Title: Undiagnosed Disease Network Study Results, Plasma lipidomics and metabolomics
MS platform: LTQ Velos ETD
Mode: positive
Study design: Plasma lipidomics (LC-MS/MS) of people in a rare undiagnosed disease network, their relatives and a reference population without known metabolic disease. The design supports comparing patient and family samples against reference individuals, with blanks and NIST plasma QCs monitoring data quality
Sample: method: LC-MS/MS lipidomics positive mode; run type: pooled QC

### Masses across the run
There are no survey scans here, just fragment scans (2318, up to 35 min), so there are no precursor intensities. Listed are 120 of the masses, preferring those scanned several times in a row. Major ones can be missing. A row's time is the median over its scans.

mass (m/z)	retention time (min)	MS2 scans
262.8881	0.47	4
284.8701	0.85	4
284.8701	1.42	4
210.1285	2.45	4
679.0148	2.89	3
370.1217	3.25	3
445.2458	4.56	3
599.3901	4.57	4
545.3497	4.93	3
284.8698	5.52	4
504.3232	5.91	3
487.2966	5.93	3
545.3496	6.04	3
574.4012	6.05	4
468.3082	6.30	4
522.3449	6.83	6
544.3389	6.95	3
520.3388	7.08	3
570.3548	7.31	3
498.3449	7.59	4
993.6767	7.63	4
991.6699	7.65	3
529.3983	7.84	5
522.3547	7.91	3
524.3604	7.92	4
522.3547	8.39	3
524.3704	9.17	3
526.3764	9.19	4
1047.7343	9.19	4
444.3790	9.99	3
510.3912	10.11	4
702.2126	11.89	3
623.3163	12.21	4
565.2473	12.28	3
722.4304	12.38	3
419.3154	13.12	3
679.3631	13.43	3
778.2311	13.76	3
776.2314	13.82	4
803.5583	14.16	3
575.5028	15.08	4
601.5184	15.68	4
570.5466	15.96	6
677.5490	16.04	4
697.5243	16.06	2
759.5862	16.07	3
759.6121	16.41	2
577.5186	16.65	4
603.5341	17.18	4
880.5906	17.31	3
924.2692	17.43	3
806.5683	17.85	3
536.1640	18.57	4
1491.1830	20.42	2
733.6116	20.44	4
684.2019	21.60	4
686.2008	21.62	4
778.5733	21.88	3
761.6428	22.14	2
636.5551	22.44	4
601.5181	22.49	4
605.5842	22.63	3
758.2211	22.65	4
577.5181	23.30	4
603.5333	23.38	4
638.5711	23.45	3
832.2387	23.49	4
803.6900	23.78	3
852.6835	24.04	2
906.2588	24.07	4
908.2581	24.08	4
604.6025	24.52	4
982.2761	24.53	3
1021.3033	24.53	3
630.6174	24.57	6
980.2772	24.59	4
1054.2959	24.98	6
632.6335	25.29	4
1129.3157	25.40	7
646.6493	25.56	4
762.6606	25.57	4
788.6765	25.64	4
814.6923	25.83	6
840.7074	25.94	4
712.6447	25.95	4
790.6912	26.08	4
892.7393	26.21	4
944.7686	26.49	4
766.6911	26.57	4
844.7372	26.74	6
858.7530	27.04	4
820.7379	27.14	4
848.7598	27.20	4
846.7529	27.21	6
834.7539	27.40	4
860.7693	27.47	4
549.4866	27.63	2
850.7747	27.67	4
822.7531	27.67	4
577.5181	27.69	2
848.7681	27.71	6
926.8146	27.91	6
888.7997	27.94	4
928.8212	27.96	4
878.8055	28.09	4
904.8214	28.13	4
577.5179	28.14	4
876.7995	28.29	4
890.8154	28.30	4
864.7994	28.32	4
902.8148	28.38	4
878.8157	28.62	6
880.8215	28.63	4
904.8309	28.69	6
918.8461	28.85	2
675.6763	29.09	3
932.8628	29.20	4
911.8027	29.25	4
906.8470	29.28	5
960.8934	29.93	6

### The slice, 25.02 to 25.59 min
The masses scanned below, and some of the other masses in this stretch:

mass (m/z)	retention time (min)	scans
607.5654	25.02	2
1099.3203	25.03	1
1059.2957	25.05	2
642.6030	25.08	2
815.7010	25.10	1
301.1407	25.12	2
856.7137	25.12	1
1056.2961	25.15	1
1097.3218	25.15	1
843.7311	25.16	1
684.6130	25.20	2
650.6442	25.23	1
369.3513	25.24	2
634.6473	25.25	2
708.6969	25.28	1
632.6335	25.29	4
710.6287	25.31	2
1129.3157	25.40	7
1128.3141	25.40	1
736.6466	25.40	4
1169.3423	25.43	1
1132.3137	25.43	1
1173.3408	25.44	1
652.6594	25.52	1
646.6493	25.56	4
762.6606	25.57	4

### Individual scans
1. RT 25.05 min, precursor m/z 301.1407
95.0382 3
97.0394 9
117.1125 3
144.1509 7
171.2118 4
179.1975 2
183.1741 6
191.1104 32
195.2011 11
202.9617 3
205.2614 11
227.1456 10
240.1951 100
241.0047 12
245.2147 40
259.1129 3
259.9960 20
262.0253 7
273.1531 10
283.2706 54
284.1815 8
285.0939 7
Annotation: Tentative composition C16H22NaO4+. Much of the strong signal is not assigned to this ion.

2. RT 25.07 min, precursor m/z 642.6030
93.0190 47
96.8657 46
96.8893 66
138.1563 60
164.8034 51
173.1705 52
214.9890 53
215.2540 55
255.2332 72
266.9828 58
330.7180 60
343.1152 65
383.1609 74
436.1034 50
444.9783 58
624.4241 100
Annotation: Tentative composition C39H80NO5+.

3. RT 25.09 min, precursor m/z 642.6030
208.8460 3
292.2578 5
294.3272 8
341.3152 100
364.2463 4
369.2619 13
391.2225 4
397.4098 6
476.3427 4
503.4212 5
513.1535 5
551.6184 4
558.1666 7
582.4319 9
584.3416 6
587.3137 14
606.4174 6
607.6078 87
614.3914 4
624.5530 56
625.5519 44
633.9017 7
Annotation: Tentative composition C39H80NO5+. Much of the strong signal is not assigned to this ion.

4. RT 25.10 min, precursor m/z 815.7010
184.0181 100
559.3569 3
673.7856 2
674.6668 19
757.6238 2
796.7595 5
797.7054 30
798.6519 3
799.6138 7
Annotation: Tentative composition C47H96N2O6P+.

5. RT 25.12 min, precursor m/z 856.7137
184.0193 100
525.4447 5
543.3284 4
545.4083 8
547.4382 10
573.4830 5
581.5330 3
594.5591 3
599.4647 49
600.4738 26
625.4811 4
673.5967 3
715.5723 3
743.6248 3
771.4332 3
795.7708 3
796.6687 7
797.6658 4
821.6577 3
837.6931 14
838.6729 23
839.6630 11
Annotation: Tentative composition C50H99NO7P+. A better scan would help confirm this.

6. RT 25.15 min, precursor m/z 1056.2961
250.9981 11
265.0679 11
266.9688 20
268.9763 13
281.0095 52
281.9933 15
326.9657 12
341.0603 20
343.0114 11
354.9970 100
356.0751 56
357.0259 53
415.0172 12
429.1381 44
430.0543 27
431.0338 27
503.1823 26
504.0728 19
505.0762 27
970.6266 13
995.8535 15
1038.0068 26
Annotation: Reads as siloxane background ion. A better scan would help confirm this. Estimated probability 0.93.

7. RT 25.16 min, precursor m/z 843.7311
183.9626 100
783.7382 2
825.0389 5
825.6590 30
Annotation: Tentative composition C49H100N2O6P+. A better scan would help confirm this. Much of the strong signal is not assigned to this ion.

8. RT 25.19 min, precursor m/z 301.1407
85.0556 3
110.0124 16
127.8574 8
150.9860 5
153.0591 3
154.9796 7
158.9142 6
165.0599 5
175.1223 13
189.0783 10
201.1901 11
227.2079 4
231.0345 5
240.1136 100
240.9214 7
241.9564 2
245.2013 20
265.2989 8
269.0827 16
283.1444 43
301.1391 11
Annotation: Tentative composition C16H22NaO4+. A better scan would help confirm this.

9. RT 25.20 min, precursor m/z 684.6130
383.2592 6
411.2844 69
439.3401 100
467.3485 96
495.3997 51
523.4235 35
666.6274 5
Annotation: Ion formula C41H82NO6+; adduct and structure open. A better scan would help confirm this. Much of the strong signal is not assigned to this ion.

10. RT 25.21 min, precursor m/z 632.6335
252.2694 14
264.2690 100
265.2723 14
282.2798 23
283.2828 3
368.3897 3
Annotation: Ion formula C42H82NO2+; adduct and structure open. Estimated probability 1.00. Likely class: Sphingolipids.
Fragment ions:
252.2694 = C17H34N+
264.2690 = C18H34N+
282.2798 = C18H36NO+

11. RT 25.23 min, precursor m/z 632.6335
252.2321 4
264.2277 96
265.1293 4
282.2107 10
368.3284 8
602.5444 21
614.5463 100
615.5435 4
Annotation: Ion formula C42H82NO2+; adduct and structure open. A better scan would help confirm this. Much of the strong signal is not assigned to this ion.

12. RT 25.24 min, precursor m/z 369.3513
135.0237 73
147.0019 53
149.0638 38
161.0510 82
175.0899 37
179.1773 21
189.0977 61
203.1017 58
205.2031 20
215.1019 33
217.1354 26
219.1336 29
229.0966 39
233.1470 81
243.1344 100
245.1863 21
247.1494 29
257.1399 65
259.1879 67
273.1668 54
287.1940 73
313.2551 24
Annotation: Ion formula C27H45+; adduct and structure open. A better scan would help confirm this. Much of the strong signal is not assigned to this ion.

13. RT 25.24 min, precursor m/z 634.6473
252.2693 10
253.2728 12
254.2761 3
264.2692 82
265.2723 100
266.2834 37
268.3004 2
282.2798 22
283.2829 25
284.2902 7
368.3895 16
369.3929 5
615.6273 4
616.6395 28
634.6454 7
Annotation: Tentative composition C42H84NO2+. Estimated probability 0.59.
Fragment ions:
252.2693 = C17H34N+
264.2692 = C18H34N+
266.2834 = C18H36N+
282.2798 = C18H36NO+
368.3895 = C24H50NO+
616.6395 = C42H82NO+ (loss of H2O)
634.6454 = precursor
Ranked candidates for C42H83NO2 [M+H]+:
N-[(E,2S,3R)-3-hydroxyoctadec-4-en-2-yl]tetracosanamide, CCCCCCCCCCCCCC=CC(O)C(C)NC(=O)CCCCCCCCCCCCCCCCCCCCCCC: 0.12
CCCCCCCCCCCCCC=CC(O)CCNC(=O)CCCCCCCCCCCCCCCCCCCCCCC (in silico): 0.05
CCCCCCCCCCCCCC=CCC(CO)NC(=O)CCCCCCCCCCCCCCCCCCCCCCC (in silico): 0.03
none of these: 0.80

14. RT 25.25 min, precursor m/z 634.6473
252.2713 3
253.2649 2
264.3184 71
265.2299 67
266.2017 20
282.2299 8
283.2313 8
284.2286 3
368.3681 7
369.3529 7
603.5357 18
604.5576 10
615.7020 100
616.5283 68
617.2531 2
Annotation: Tentative composition C42H84NO2+. A better scan would help confirm this. Much of the strong signal is not assigned to this ion.

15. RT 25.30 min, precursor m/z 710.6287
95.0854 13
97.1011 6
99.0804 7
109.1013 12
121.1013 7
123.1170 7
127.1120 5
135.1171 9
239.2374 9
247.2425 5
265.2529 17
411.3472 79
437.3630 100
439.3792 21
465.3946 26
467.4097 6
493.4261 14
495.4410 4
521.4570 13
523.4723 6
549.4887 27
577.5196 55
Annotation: triacylglycerol; TG 40:1; C43H80O6; [M+NH4]+.
Fragment ions:
95.0854 = C7H11+
97.1011 = C7H13+
99.0804 = C6H11O+
109.1013 = C8H13+
121.1013 = C9H13+
123.1170 = C9H15+
127.1120 = C8H15O+
135.1171 = C10H15+
239.2374 = C16H31O+
247.2425 = C18H31+
265.2529 = C18H33O+
411.3472 = C25H47O4+
437.3630 = C27H49O4+
439.3792 = C27H51O4+
465.3946 = C29H53O4+
467.4097 = C29H55O4+
493.4261 = C31H57O4+
495.4410 = C31H59O4+
521.4570 = C33H61O4+
523.4723 = C33H63O4+
549.4887 = C35H65O4+
577.5196 = C37H69O4+

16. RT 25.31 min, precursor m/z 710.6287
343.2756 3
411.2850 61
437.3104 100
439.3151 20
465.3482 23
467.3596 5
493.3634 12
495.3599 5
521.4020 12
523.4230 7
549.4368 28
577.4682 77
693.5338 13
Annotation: Ion formula C43H84NO6+; adduct and structure open. A better scan would help confirm this. Much of the strong signal is not assigned to this ion.

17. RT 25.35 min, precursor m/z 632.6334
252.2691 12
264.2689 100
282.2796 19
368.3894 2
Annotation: The fragments point to ceramide: Cer 18:1;O2/24:0, C42H83NO3, [M+H-H2O]+.
Fragment ions:
252.2691 = C17H34N+
264.2689 = C18H34N+
282.2796 = C18H36NO+

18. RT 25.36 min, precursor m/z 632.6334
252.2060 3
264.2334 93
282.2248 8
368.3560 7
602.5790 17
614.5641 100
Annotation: Ion formula C42H82NO2+; adduct and structure open. A better scan would help confirm this. Much of the strong signal is not assigned to this ion.

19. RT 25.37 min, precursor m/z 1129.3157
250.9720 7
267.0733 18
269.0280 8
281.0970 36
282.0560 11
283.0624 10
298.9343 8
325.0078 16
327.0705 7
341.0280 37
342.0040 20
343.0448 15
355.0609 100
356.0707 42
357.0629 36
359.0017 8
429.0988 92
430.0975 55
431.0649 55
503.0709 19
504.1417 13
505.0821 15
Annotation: Reads as siloxane background ion. A better scan would help confirm this. Estimated probability 0.93.

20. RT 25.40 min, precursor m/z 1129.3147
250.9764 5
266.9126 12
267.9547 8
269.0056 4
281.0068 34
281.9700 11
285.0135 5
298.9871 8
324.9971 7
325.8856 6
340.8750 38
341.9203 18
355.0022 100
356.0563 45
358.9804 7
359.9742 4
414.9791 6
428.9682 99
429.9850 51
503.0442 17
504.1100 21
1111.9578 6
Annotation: Reads as siloxane background ion. A better scan would help confirm this. Estimated probability 0.93.

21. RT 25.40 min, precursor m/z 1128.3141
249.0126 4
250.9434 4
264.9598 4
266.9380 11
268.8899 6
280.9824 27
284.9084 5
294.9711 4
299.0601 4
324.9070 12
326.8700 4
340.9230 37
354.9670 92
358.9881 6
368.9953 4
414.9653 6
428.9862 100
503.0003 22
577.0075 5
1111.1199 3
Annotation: Reads as siloxane background ion. A better scan would help confirm this. Estimated probability 0.93.

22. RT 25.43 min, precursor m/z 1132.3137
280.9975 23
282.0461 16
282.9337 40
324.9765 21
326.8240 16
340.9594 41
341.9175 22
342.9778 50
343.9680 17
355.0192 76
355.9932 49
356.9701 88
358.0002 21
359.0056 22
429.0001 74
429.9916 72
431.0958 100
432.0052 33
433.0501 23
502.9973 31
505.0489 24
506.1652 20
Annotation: Reads as siloxane background ion. A better scan would help confirm this. Estimated probability 0.93.

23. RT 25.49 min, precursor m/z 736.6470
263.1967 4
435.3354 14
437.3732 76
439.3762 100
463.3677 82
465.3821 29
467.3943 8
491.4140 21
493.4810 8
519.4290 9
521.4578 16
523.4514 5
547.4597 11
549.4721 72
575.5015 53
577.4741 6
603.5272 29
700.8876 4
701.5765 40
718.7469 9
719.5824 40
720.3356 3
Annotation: Tentative composition C45H86NO6+. A better scan would help confirm this.

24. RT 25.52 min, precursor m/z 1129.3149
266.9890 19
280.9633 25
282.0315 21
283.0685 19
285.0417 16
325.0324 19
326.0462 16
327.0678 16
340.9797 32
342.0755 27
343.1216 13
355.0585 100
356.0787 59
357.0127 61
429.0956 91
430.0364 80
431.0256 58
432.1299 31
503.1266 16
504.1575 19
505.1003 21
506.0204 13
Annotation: Reads as siloxane background ion. A better scan would help confirm this. Estimated probability 0.93.

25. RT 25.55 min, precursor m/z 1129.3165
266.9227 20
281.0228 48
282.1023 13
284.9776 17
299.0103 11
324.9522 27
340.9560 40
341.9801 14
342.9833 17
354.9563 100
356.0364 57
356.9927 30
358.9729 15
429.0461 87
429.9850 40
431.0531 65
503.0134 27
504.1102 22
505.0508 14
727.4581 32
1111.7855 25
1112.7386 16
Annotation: Reads as siloxane background ion. A better scan would help confirm this. Estimated probability 0.93.

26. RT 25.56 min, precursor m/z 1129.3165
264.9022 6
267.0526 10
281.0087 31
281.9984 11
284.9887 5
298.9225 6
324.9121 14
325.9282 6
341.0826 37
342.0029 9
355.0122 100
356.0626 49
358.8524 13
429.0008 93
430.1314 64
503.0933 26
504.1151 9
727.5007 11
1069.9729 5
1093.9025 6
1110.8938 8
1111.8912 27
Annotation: Reads as siloxane background ion. A better scan would help confirm this. Estimated probability 0.93.

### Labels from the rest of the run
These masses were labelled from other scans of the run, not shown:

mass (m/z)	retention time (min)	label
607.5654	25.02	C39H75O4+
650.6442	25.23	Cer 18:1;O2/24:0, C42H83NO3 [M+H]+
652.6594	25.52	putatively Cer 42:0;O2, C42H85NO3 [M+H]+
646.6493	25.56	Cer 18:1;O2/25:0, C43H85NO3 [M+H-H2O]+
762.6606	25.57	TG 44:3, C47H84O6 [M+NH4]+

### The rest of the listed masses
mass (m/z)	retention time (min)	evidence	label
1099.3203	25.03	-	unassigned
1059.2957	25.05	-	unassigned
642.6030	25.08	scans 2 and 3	tentatively C39H80NO5+
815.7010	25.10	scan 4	tentatively C47H96N2O6P+
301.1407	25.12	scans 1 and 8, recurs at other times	tentatively C16H22NaO4+ (the spectrum may be mixed) (perhaps background, or a peak's tail)
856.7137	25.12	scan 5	tentatively C50H99NO7P+
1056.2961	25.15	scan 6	probably a siloxane background ion
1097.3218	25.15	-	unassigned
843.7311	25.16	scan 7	tentatively C49H100N2O6P+ (the spectrum may be mixed)
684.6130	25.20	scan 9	probably C41H82NO6+ (the spectrum may be mixed)
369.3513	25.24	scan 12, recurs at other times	probably C27H45+ (the spectrum may be mixed) (perhaps background, or a peak's tail)
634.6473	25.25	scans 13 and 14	tentatively C42H84NO2+
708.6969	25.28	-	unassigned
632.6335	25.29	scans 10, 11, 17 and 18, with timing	probably [M+H-H2O]+ of the molecule that gives 650.6442 (Cer 18:1;O2/24:0)
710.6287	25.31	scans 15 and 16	TG 40:1, C43H80O6 [M+NH4]+
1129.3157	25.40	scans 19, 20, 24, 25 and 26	probably a siloxane background ion
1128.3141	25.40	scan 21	probably a siloxane background ion
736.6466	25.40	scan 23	tentatively C45H86NO6+
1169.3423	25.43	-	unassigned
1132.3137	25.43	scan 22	probably a siloxane background ion
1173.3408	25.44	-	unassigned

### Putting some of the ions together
- At 25.23 min, 2 masses probably come from one molecule, Cer 18:1;O2/24:0 (C42H83NO3): 650.6442 [M+H]+ and 632.6335 [M+H-H2O]+.